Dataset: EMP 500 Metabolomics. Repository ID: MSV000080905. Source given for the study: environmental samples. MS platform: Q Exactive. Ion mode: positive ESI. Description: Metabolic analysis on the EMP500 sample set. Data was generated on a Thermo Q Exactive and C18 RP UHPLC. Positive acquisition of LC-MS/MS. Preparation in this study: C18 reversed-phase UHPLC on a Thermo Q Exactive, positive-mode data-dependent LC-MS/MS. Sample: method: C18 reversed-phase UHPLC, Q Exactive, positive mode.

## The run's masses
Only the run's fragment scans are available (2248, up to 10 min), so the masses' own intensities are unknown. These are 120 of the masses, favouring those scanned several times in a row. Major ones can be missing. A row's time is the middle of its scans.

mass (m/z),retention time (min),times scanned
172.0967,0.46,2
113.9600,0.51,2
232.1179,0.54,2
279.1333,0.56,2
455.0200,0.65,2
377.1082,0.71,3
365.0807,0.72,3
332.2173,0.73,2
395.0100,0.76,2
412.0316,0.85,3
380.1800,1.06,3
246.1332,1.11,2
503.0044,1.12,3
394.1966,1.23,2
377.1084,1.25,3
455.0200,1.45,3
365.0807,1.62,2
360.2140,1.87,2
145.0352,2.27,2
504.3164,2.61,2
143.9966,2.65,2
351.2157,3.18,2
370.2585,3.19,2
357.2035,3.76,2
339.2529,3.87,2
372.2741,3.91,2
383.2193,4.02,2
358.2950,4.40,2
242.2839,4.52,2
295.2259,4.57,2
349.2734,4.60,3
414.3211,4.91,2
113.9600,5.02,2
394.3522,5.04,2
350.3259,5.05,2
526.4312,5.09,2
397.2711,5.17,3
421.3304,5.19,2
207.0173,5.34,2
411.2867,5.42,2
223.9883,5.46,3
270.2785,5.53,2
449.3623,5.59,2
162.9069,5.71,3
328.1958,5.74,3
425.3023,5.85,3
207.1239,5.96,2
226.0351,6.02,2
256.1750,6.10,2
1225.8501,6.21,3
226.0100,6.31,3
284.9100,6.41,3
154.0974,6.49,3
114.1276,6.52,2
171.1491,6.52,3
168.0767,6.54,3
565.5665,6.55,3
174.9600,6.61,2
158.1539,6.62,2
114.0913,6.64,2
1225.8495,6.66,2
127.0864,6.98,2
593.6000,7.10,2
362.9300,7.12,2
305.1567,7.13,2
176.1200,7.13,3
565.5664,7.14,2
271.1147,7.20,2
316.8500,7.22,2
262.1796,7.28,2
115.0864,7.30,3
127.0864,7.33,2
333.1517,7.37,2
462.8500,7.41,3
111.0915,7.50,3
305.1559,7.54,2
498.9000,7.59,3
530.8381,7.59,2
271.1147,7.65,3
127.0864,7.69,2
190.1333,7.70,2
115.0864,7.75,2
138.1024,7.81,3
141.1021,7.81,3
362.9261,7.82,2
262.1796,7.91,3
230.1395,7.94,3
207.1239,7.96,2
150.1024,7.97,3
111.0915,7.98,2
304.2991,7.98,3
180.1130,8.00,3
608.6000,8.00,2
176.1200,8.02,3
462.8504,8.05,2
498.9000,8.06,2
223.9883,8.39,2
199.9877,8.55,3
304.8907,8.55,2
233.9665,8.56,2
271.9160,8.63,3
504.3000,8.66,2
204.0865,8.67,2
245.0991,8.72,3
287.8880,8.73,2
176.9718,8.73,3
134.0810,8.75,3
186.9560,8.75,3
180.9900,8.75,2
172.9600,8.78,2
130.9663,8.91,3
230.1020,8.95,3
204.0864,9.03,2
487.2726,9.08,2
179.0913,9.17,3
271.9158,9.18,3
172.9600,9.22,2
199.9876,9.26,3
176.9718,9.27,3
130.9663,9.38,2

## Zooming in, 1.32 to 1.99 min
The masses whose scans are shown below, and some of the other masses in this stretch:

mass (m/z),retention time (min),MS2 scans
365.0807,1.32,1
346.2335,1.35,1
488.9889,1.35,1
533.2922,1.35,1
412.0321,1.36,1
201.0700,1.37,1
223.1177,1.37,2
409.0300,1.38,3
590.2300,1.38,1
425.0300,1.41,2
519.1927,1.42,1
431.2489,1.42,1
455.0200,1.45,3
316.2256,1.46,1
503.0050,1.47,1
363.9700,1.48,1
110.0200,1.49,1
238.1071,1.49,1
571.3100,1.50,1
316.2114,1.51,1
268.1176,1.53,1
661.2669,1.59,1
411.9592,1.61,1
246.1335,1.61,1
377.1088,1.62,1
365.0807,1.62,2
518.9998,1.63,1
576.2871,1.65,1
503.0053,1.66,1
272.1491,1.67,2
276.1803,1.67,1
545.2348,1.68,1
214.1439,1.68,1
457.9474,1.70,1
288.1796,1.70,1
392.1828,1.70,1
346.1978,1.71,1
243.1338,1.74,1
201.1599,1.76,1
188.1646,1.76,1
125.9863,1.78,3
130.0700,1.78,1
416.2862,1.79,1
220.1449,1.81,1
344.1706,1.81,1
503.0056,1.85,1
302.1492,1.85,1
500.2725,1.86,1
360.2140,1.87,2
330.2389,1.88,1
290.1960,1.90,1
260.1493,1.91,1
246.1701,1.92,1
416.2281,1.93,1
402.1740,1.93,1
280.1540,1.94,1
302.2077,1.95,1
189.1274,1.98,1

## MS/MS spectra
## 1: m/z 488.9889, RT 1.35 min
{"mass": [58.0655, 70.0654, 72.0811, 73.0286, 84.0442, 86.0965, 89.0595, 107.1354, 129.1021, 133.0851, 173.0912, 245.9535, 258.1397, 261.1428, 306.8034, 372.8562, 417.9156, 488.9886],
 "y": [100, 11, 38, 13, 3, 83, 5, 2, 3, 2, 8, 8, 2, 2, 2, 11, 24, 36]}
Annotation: Low-mass fragments fit 86.0965 C5H12N+, 73.0286 C3H5O2+, 72.0811 C4H10N+, 70.0654 C4H8N+, 58.0655 C3H8N+. Often a marker: 86.0965 (leucine or isoleucine immonium); isomers are possible. Ranked ion formulas (unconfirmed): C16H13N2O12S2+, score 0.41. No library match.

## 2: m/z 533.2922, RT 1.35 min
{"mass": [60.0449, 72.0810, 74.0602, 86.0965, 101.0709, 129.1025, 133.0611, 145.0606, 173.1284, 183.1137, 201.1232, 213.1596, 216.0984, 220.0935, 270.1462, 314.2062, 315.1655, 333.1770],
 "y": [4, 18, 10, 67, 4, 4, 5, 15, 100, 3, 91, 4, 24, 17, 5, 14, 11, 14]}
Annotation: Low-mass fragments fit 145.0606 C5H9N2O3+, 86.0965 C5H12N+, 74.0602 C3H8NO+, 72.0810 C4H10N+. Often a marker: 86.0965 (leucine or isoleucine immonium); isomers are possible. No formula scored well. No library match.

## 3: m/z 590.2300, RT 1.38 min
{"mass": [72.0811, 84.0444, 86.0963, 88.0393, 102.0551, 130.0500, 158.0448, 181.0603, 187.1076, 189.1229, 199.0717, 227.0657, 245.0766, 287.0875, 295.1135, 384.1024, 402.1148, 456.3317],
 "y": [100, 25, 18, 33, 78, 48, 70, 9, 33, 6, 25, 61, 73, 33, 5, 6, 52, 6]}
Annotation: Low-mass fragments fit 130.0500 C5H8NO3+, 102.0551 C4H8NO2+, 88.0393 C3H6NO2+, 86.0963 C5H12N+, 84.0444 C4H6NO+, 72.0811 C4H10N+. Often a marker: 86.0963 (leucine or isoleucine immonium), 84.0444 (glutamate or glutamine fragment); isomers are possible. No formula scored well. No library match.

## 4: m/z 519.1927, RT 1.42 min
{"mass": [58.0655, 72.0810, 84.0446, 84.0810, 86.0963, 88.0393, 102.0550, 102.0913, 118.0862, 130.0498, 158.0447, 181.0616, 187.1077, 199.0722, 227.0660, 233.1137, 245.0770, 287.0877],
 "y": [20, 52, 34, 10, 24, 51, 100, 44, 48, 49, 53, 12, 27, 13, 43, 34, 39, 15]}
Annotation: Ion C20H31N4O12+, likely [M+H]+ of C20H30N4O12; structure open. Confidence 0.96. Likely class: Carboxylic acids and derivatives.
Peaks: 287.0877: C11H15N2O7+; 245.0770: C9H13N2O6+; 233.1137: C9H17N2O5+; 227.0660: C9H11N2O5+; 199.0722: C8H11N2O4+; 187.1077: C8H15N2O3+; 181.0616: C8H9N2O3+; 158.0447: C6H8NO4+; 130.0498: C5H8NO3+; 118.0862: C5H12NO2+; 102.0913: C5H12NO+; 102.0550: C4H8NO2+; 88.0393: C3H6NO2+; 86.0963: C5H12N+; 84.0810: C5H10N+; 84.0446: C4H6NO+; 72.0810: C4H10N+; 58.0655: C3H8N+
Candidates for C20H30N4O12 [M+H]+, with the chance of each: CC(=O)NC(CC(=O)O)C(=O)NC(CCC(=O)O)C(=O)NC(CC(=O)O)C(=O)NC(C(=O)O)C(C)C (in silico), p=17%; CC(=O)NC(CC(=O)O)C(=O)NC(CCC(=O)O)C(=O)NC(C(=O)NC(CC(=O)O)C(=O)O)C(C)C, p=5%; CC(=O)N(C(=O)C(NC(=O)C(CCC(=O)O)NC(=O)C(N)CC(=O)O)C(C)C)C(CC(=O)O)C(=O)O, p=4%; something else, p=74%

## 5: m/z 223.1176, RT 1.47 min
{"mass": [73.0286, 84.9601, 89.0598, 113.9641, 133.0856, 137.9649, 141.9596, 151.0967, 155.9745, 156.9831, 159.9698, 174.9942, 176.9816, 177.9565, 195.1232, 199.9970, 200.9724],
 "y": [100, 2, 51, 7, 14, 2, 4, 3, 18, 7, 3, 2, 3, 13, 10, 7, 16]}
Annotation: Ion C9H19O6+, likely [M+H]+ of C9H18O6; structure open. Confidence 0.93. Likely class: Carboxylic acids and derivatives.
Peaks: 195.1232: C8H19O5+ (loss of CO); 133.0856: C6H13O3+ (loss of C3H6O3); 89.0598: C4H9O2+ (loss of C5H10O4); 73.0286: C3H5O2+ (loss of C6H14O4)
Candidates for C9H18O6 [M+H]+, with the chance of each: 2-[2-[2-(2-hydroxyethoxy)ethoxy]ethoxy]ethyl formate, O=COCCOCCOCCOCCO, p=62%; something else, p=38%

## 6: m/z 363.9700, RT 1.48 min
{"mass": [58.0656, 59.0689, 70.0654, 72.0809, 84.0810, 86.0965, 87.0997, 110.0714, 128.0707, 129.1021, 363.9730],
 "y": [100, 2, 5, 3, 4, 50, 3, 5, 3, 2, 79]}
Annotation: Low-mass fragments fit 86.0965 C5H12N+, 70.0654 C4H8N+, 58.0656 C3H8N+. Often a marker: 86.0965 (leucine or isoleucine immonium); isomers are possible. No formula scored well. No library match.

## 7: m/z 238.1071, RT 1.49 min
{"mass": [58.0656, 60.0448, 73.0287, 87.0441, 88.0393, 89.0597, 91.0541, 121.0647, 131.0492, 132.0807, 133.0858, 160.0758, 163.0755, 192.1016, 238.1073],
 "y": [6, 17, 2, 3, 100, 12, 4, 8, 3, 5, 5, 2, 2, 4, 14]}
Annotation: Ion C12H16NO4+, likely [M+H]+ of C12H15NO4; structure open. Confidence 0.99. Likely class: Carboxylic acids and derivatives.
Peaks: 238.1073: C12H16NO4+ precursor; 133.0858: C6H13O3+ (loss of C6H3NO); 132.0807: C9H10N+ (loss of C3H6O4); 121.0647: C8H9O+ (loss of C4H7NO3); 91.0541: C7H7+ (loss of C5H9NO4); 89.0597: C4H9O2+ (loss of C8H7NO2); 88.0393: C3H6NO2+ (loss of C9H10O2); 60.0448: C2H6NO+ (loss of C10H10O3); 58.0656: C3H8N+ (loss of C9H8O4)
Candidates for C12H15NO4 [M+H]+, with the chance of each: COC(=O)C(CNCC(=O)O)c1ccccc1 (in silico), p=21%; something else, p=79%

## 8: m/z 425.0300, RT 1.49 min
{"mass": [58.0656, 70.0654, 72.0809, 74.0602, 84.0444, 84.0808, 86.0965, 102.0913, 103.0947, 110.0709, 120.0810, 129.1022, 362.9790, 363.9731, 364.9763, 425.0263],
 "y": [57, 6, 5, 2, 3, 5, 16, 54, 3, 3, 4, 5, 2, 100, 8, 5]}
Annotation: Low-mass fragments fit 86.0965 C5H12N+, 84.0808 C5H10N+, 72.0809 C4H10N+, 70.0654 C4H8N+, 58.0656 C3H8N+. Often a marker: 86.0965 (leucine or isoleucine immonium); isomers are possible. No formula scored well. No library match.

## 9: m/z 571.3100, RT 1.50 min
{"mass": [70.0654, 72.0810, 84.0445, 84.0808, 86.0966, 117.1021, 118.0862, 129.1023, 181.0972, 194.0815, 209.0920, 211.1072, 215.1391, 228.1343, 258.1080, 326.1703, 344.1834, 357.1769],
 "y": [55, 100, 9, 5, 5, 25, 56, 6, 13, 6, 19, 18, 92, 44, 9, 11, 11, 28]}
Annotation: Low-mass fragments fit 118.0862 C5H12NO2+, 117.1021 C5H13N2O+, 86.0966 C5H12N+, 84.0808 C5H10N+, 84.0445 C4H6NO+, 72.0810 C4H10N+, 70.0654 C4H8N+. Often a marker: 70.0654 (proline immonium); isomers are possible. No formula scored well. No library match.

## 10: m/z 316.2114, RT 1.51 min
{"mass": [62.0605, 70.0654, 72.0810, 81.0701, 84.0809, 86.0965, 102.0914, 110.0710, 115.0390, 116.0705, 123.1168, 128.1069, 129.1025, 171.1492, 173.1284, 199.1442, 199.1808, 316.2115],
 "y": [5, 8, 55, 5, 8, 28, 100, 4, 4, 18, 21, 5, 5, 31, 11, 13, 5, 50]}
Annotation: Ion C16H30NO5+, likely [M+H]+ of C16H29NO5; structure open. Confidence 0.91. Likely class: Fatty Acyls.
Peaks: 316.2115: C16H30NO5+ precursor; 128.1069: C7H14NO+ (loss of C9H16O4); 123.1168: C9H15+ (loss of C7H15NO5); 116.0705: C5H10NO2+; 115.0390: C5H7O3+; 102.0914: C5H12NO+; 86.0965: C5H12N+; 84.0809: C5H10N+; 81.0701: C6H9+; 72.0810: C4H10N+; 70.0654: C4H8N+; 62.0605: C2H8NO+
Candidates for C16H29NO5 [M+H]+, with the chance of each: COC(=O)CCC(=O)OCCN1C(C)(C)CC(O)CC1(C)C, p=10%; CC1(C)CC(OC(=O)CCCC(=O)O)CC(C)(C)N1CCO (in silico), p=4%; COC(=O)CCC(=O)OC1CC(C)(C)N(CCO)C(C)(C)C1 (in silico), p=4%; something else, p=82%

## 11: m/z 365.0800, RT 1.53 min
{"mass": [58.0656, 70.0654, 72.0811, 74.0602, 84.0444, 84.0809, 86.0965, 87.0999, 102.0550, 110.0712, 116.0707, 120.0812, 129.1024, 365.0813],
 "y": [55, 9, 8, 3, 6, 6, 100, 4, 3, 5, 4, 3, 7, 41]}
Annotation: Ranked ion formulas (unconfirmed): C16H17N2O6S+, score 0.57; C19H14ClN4O2+, score 0.18; C12H17N2O11+, score 0.16. The first would be C16H16N2O6S as [M+H]+. If C16H17N2O6S+: fragments: 84.0809 C5H10N+, 84.0444 C4H6NO+, 72.0811 C4H10N+, 70.0654 C4H8N+, 58.0656 C3H8N+. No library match.

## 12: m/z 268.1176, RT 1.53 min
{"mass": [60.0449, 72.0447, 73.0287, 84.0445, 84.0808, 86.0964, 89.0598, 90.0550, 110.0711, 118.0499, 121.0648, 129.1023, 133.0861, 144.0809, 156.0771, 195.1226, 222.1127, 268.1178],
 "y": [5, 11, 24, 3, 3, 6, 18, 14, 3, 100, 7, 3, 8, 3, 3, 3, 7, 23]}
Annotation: Ion formula probably C13H18NO5+. Confidence 0.80.
Peaks: 268.1178: C13H18NO5+ precursor; 222.1127: C12H16NO3+ (loss of CH2O2); 133.0861: C6H13O3+ (loss of C7H5NO2); 121.0648: C8H9O+ (loss of C5H9NO4); 118.0499: C4H8NO3+ (loss of C9H10O2); 90.0550: C3H8NO2+ (loss of C10H10O3); 89.0598: C4H9O2+ (loss of C9H9NO3); 86.0964: C5H12N+ (loss of C8H6O5); 73.0287: C3H5O2+ (loss of C10H13NO3); 72.0447: C3H6NO+ (loss of C10H12O4); 60.0449: C2H6NO+
Candidates for C13H17NO5 [M+H]+, with the chance of each: COc1ccc(C(=O)CCNC(CO)C(=O)O)cc1, p=24%; something else, p=76%

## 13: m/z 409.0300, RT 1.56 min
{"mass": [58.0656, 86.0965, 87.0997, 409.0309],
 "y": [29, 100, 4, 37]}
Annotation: Low-mass fragments fit 86.0965 C5H12N+, 58.0656 C3H8N+. Often a marker: 86.0965 (leucine or isoleucine immonium); isomers are possible. Ranked ion formulas (unconfirmed): C18H19BrClN2O2+, score 0.09. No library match.

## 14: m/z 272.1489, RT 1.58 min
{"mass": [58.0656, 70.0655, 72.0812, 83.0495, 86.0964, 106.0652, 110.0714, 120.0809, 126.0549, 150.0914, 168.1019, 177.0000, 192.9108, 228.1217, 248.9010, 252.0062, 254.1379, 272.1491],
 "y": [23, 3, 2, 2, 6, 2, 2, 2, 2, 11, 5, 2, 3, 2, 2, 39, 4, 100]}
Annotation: Neutral losses: H2O to 254.1379. Low-mass fragments fit 120.0809 C8H10N+, 106.0652 C7H8N+, 86.0964 C5H12N+, 72.0812 C4H10N+, 70.0655 C4H8N+, 58.0656 C3H8N+. No formula scored well. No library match.

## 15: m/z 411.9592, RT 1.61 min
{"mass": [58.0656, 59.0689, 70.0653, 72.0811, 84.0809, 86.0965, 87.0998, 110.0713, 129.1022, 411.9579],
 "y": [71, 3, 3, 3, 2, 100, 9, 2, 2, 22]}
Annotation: Low-mass fragments fit 86.0965 C5H12N+, 58.0656 C3H8N+. Often a marker: 86.0965 (leucine or isoleucine immonium); isomers are possible. No formula scored well. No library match.

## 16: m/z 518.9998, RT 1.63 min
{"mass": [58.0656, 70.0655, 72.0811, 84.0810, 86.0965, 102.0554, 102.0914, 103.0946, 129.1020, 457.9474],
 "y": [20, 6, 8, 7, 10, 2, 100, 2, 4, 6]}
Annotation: Low-mass fragments fit 86.0965 C5H12N+, 84.0810 C5H10N+, 72.0811 C4H10N+, 70.0655 C4H8N+, 58.0656 C3H8N+. No formula scored well. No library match.

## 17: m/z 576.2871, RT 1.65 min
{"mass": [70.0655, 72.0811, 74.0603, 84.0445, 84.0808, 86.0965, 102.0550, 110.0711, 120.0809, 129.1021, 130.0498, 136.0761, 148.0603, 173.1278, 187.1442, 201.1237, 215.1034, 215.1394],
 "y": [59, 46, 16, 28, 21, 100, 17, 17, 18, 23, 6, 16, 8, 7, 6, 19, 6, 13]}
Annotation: Ion C24H42N5O11+, likely [M+H]+ of C24H41N5O11; structure open. A better scan would help confirm this. Confidence 0.92.
Peaks: 215.1394: C10H19N2O3+; 215.1034: C9H15N2O4+; 201.1237: C9H17N2O3+; 187.1442: C9H19N2O2+; 173.1278: C8H17N2O2+; 148.0603: C5H10NO4+; 136.0761: C8H10NO+; 130.0498: C5H8NO3+; 129.1021: C6H13N2O+; 120.0809: C8H10N+; 110.0711: C5H8N3+; 102.0550: C4H8NO2+; 86.0965: C5H12N+; 84.0808: C5H10N+; 84.0445: C4H6NO+; 74.0603: C3H8NO+; 72.0811: C4H10N+; 70.0655: C4H8N+

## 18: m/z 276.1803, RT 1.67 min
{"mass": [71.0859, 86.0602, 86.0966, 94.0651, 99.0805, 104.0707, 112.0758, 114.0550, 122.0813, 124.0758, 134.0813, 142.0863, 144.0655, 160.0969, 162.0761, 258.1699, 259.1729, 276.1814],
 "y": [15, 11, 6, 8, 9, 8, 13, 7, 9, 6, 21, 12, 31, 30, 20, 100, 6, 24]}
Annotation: Ion C13H26NO5+, likely [M+H]+ of C13H25NO5; structure open. Confidence 0.98.
Peaks: 276.1814: C13H26NO5+ precursor; 258.1699: C13H24NO4+ (loss of H2O); 162.0761: C6H12NO4+ (loss of C7H14O); 160.0969: C7H14NO3+ (loss of C6H12O2); 144.0655: C6H10NO3+ (loss of C7H16O2); 142.0863: C7H12NO2+ (loss of C6H14O3); 134.0813: C5H12NO3+ (loss of C8H14O2); 124.0758: C7H10NO+; 122.0813: C4H12NO3+ (loss of C9H14O2); 114.0550: C5H8NO2+ (loss of C8H18O3); 112.0758: C6H10NO+ (loss of C7H16O4); 104.0707: C4H10NO2+ (loss of C9H16O3); 99.0805: C6H11O+ (loss of C7H15NO4); 94.0651: C6H8N+; 86.0966: C5H12N+ (loss of C8H14O5); 86.0602: C4H8NO+ (loss of C9H18O4); 71.0859: C5H11+

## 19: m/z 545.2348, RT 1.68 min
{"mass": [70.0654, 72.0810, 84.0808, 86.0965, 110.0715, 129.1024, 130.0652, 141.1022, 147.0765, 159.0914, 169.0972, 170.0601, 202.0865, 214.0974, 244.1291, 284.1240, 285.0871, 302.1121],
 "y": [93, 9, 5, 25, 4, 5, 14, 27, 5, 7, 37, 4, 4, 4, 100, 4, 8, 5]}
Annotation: Low-mass fragments fit 159.0914 C10H11N2+, 147.0765 C5H11N2O3+, 130.0652 C9H8N+, 129.1024 C6H13N2O+, 86.0965 C5H12N+, 72.0810 C4H10N+, 70.0654 C4H8N+. Often a marker: 86.0965 (leucine or isoleucine immonium), 70.0654 (proline immonium); isomers are possible. No formula scored well. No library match.

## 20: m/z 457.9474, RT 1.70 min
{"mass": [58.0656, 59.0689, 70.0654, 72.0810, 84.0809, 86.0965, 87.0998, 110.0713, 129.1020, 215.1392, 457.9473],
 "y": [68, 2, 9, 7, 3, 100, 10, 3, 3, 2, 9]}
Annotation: Low-mass fragments fit 86.0965 C5H12N+, 72.0810 C4H10N+, 70.0654 C4H8N+, 58.0656 C3H8N+. Often a marker: 86.0965 (leucine or isoleucine immonium); isomers are possible. No formula scored well. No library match.

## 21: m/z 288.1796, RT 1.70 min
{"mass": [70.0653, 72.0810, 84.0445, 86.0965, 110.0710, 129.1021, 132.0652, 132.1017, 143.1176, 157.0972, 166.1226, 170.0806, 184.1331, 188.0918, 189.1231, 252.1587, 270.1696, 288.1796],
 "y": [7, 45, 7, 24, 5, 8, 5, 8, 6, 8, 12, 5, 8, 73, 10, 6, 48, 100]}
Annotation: The ion is C14H26NO5+. Confidence 0.99.
Peaks: 288.1796: C14H26NO5+ precursor; 270.1696: C14H24NO4+ (loss of H2O); 252.1587: C14H22NO3+ (loss of 2 H2O); 188.0918: C8H14NO4+ (loss of C6H12O); 184.1331: C10H18NO2+ (loss of C4H8O3); 170.0806: C8H12NO3+ (loss of C6H14O2); 166.1226: C10H16NO+ (loss of C4H10O4); 132.1017: C6H14NO2+ (loss of C8H12O3); 132.0652: C5H10NO3+ (loss of C9H16O2); 86.0965: C5H12N+; 84.0445: C4H6NO+; 72.0810: C4H10N+; 70.0653: C4H8N+

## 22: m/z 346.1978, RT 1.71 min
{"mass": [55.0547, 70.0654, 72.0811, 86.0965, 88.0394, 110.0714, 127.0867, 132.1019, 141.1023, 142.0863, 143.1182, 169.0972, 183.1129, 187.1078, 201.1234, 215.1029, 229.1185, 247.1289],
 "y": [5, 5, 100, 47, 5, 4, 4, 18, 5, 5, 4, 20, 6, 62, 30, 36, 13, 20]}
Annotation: Ion C15H28N3O6+, likely [M+H]+ of C15H27N3O6; structure open. Confidence 1.00. Likely class: Polypeptides.
Peaks: 247.1289: C10H19N2O5+ (loss of C5H9NO); 229.1185: C10H17N2O4+ (loss of C5H11NO2); 215.1029: C9H15N2O4+ (loss of C6H13NO2); 201.1234: C9H17N2O3+ (loss of C6H11NO3); 187.1078: C8H15N2O3+ (loss of C7H13NO3); 183.1129: C9H15N2O2+ (loss of C6H13NO4); 169.0972: C8H13N2O2+ (loss of C7H15NO4); 143.1182: C7H15N2O+; 142.0863: C7H12NO2+; 141.1023: C7H13N2O+; 132.1019: C6H14NO2+; 127.0867: C6H11N2O+; 88.0394: C3H6NO2+; 86.0965: C5H12N+; 72.0811: C4H10N+; 70.0654: C4H8N+; 55.0547: C4H7+
Candidates for C15H27N3O6 [M+H]+, with the chance of each: Val-Asp-Ile, CCC(C)C(NC(=O)C(CC(=O)O)NC(=O)C(N)C(C)C)C(=O)O, p=9%; Val-Asp-Leu, CC(C)CC(NC(=O)C(CC(=O)O)NC(=O)C(N)C(C)C)C(=O)O, p=7%; something else, p=84%

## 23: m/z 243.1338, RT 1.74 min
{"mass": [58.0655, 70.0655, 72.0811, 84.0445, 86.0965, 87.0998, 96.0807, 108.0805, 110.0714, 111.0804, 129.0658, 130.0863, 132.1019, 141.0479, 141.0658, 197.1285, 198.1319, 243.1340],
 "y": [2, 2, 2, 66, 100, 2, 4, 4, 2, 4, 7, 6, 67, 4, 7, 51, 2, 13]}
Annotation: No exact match. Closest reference: Pyroglutamylvaline, CC(C)C(NC(=O)C1CCC(=O)N1)C(=O)O ([M+H]+ 229.1183), shifted by +14.0157 (+CH2). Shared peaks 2, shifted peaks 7. Likely C11H18N2O4, observed as [M+H]+. Likely change: one more CH2 (methylated form or homolog). The scaffold is a hypothesis.
Peaks: 243.1340: C11H19N2O4+ precursor; 197.1285: C10H17N2O2+ (loss of CH2O2); 132.1019: C6H14NO2+ (loss of C5H5NO2); 130.0863: C6H12NO2+ (loss of C5H7NO2); 129.0658: C5H9N2O2+ (loss of C6H10O2); 86.0965: C5H12N+ (loss of C6H7NO4); 84.0445: C4H6NO+ (loss of C7H13NO3); 72.0811: C4H10N+ (loss of C7H9NO4); 70.0655: C4H8N+ (loss of C7H11NO4)

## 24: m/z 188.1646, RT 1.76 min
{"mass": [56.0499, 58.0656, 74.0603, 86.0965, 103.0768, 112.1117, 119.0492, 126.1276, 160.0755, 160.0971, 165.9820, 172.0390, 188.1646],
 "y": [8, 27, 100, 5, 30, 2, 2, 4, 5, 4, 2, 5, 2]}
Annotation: Ion C10H22NO2+, likely [M+H]+ of C10H21NO2; structure open. Confidence 0.89.
Peaks: 188.1646: C10H22NO2+ precursor; 86.0965: C5H12N+ (loss of C5H10O2); 74.0603: C3H8NO+ (loss of C7H14O); 58.0656: C3H8N+ (loss of C7H14O2); 56.0499: C3H6N+ (loss of C7H16O2)

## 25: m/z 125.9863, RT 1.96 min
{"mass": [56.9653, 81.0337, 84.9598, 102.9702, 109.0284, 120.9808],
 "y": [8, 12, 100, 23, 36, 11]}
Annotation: Likely calcium adduct ion: CaC3H4NO2+. Confidence 0.65.

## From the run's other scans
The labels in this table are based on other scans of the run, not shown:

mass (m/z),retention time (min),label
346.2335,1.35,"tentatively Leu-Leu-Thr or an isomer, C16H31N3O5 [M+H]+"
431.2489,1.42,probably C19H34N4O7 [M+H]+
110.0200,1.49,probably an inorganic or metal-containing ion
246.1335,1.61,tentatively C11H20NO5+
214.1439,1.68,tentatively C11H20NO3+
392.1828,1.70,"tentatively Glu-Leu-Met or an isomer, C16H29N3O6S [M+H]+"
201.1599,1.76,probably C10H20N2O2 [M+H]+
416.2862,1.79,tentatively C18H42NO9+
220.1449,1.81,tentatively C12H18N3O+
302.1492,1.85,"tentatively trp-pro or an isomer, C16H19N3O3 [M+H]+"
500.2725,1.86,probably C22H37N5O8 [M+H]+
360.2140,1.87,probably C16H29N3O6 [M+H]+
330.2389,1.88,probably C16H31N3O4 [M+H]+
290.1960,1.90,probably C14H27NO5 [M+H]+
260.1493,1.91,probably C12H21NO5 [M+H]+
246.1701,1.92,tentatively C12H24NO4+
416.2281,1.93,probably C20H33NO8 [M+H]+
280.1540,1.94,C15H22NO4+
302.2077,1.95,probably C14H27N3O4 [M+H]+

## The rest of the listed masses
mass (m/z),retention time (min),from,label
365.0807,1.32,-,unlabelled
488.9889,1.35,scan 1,unlabelled
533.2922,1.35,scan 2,unlabelled
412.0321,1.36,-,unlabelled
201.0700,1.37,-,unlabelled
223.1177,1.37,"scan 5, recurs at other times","probably C9H18O6 [M+H]+ (perhaps background, or a peak's tail)"
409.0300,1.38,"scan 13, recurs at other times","unlabelled (perhaps background, or a peak's tail)"
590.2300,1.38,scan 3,unlabelled
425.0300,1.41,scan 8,unlabelled
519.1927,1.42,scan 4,probably C20H30N4O12 [M+H]+
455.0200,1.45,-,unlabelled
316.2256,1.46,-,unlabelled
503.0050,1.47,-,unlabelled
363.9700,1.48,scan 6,unlabelled
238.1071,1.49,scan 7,probably C12H15NO4 [M+H]+
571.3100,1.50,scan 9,unlabelled
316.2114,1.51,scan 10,probably C16H29NO5 [M+H]+
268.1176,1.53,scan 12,tentatively C13H18NO5+
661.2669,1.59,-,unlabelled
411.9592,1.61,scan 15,unlabelled
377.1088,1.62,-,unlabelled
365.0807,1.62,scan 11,unlabelled
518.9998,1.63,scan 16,unlabelled
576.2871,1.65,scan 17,probably C24H41N5O11 [M+H]+
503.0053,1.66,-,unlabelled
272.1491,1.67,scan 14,unlabelled
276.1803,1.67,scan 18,probably C13H25NO5 [M+H]+
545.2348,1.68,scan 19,unlabelled
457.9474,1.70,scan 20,unlabelled
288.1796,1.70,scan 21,C14H26NO5+
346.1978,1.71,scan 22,probably C15H27N3O6 [M+H]+
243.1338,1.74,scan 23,probably C11H18N2O4 [M+H]+
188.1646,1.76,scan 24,probably C10H21NO2 [M+H]+
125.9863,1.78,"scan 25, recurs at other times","probably a calcium adduct ion (perhaps background, or a peak's tail)"
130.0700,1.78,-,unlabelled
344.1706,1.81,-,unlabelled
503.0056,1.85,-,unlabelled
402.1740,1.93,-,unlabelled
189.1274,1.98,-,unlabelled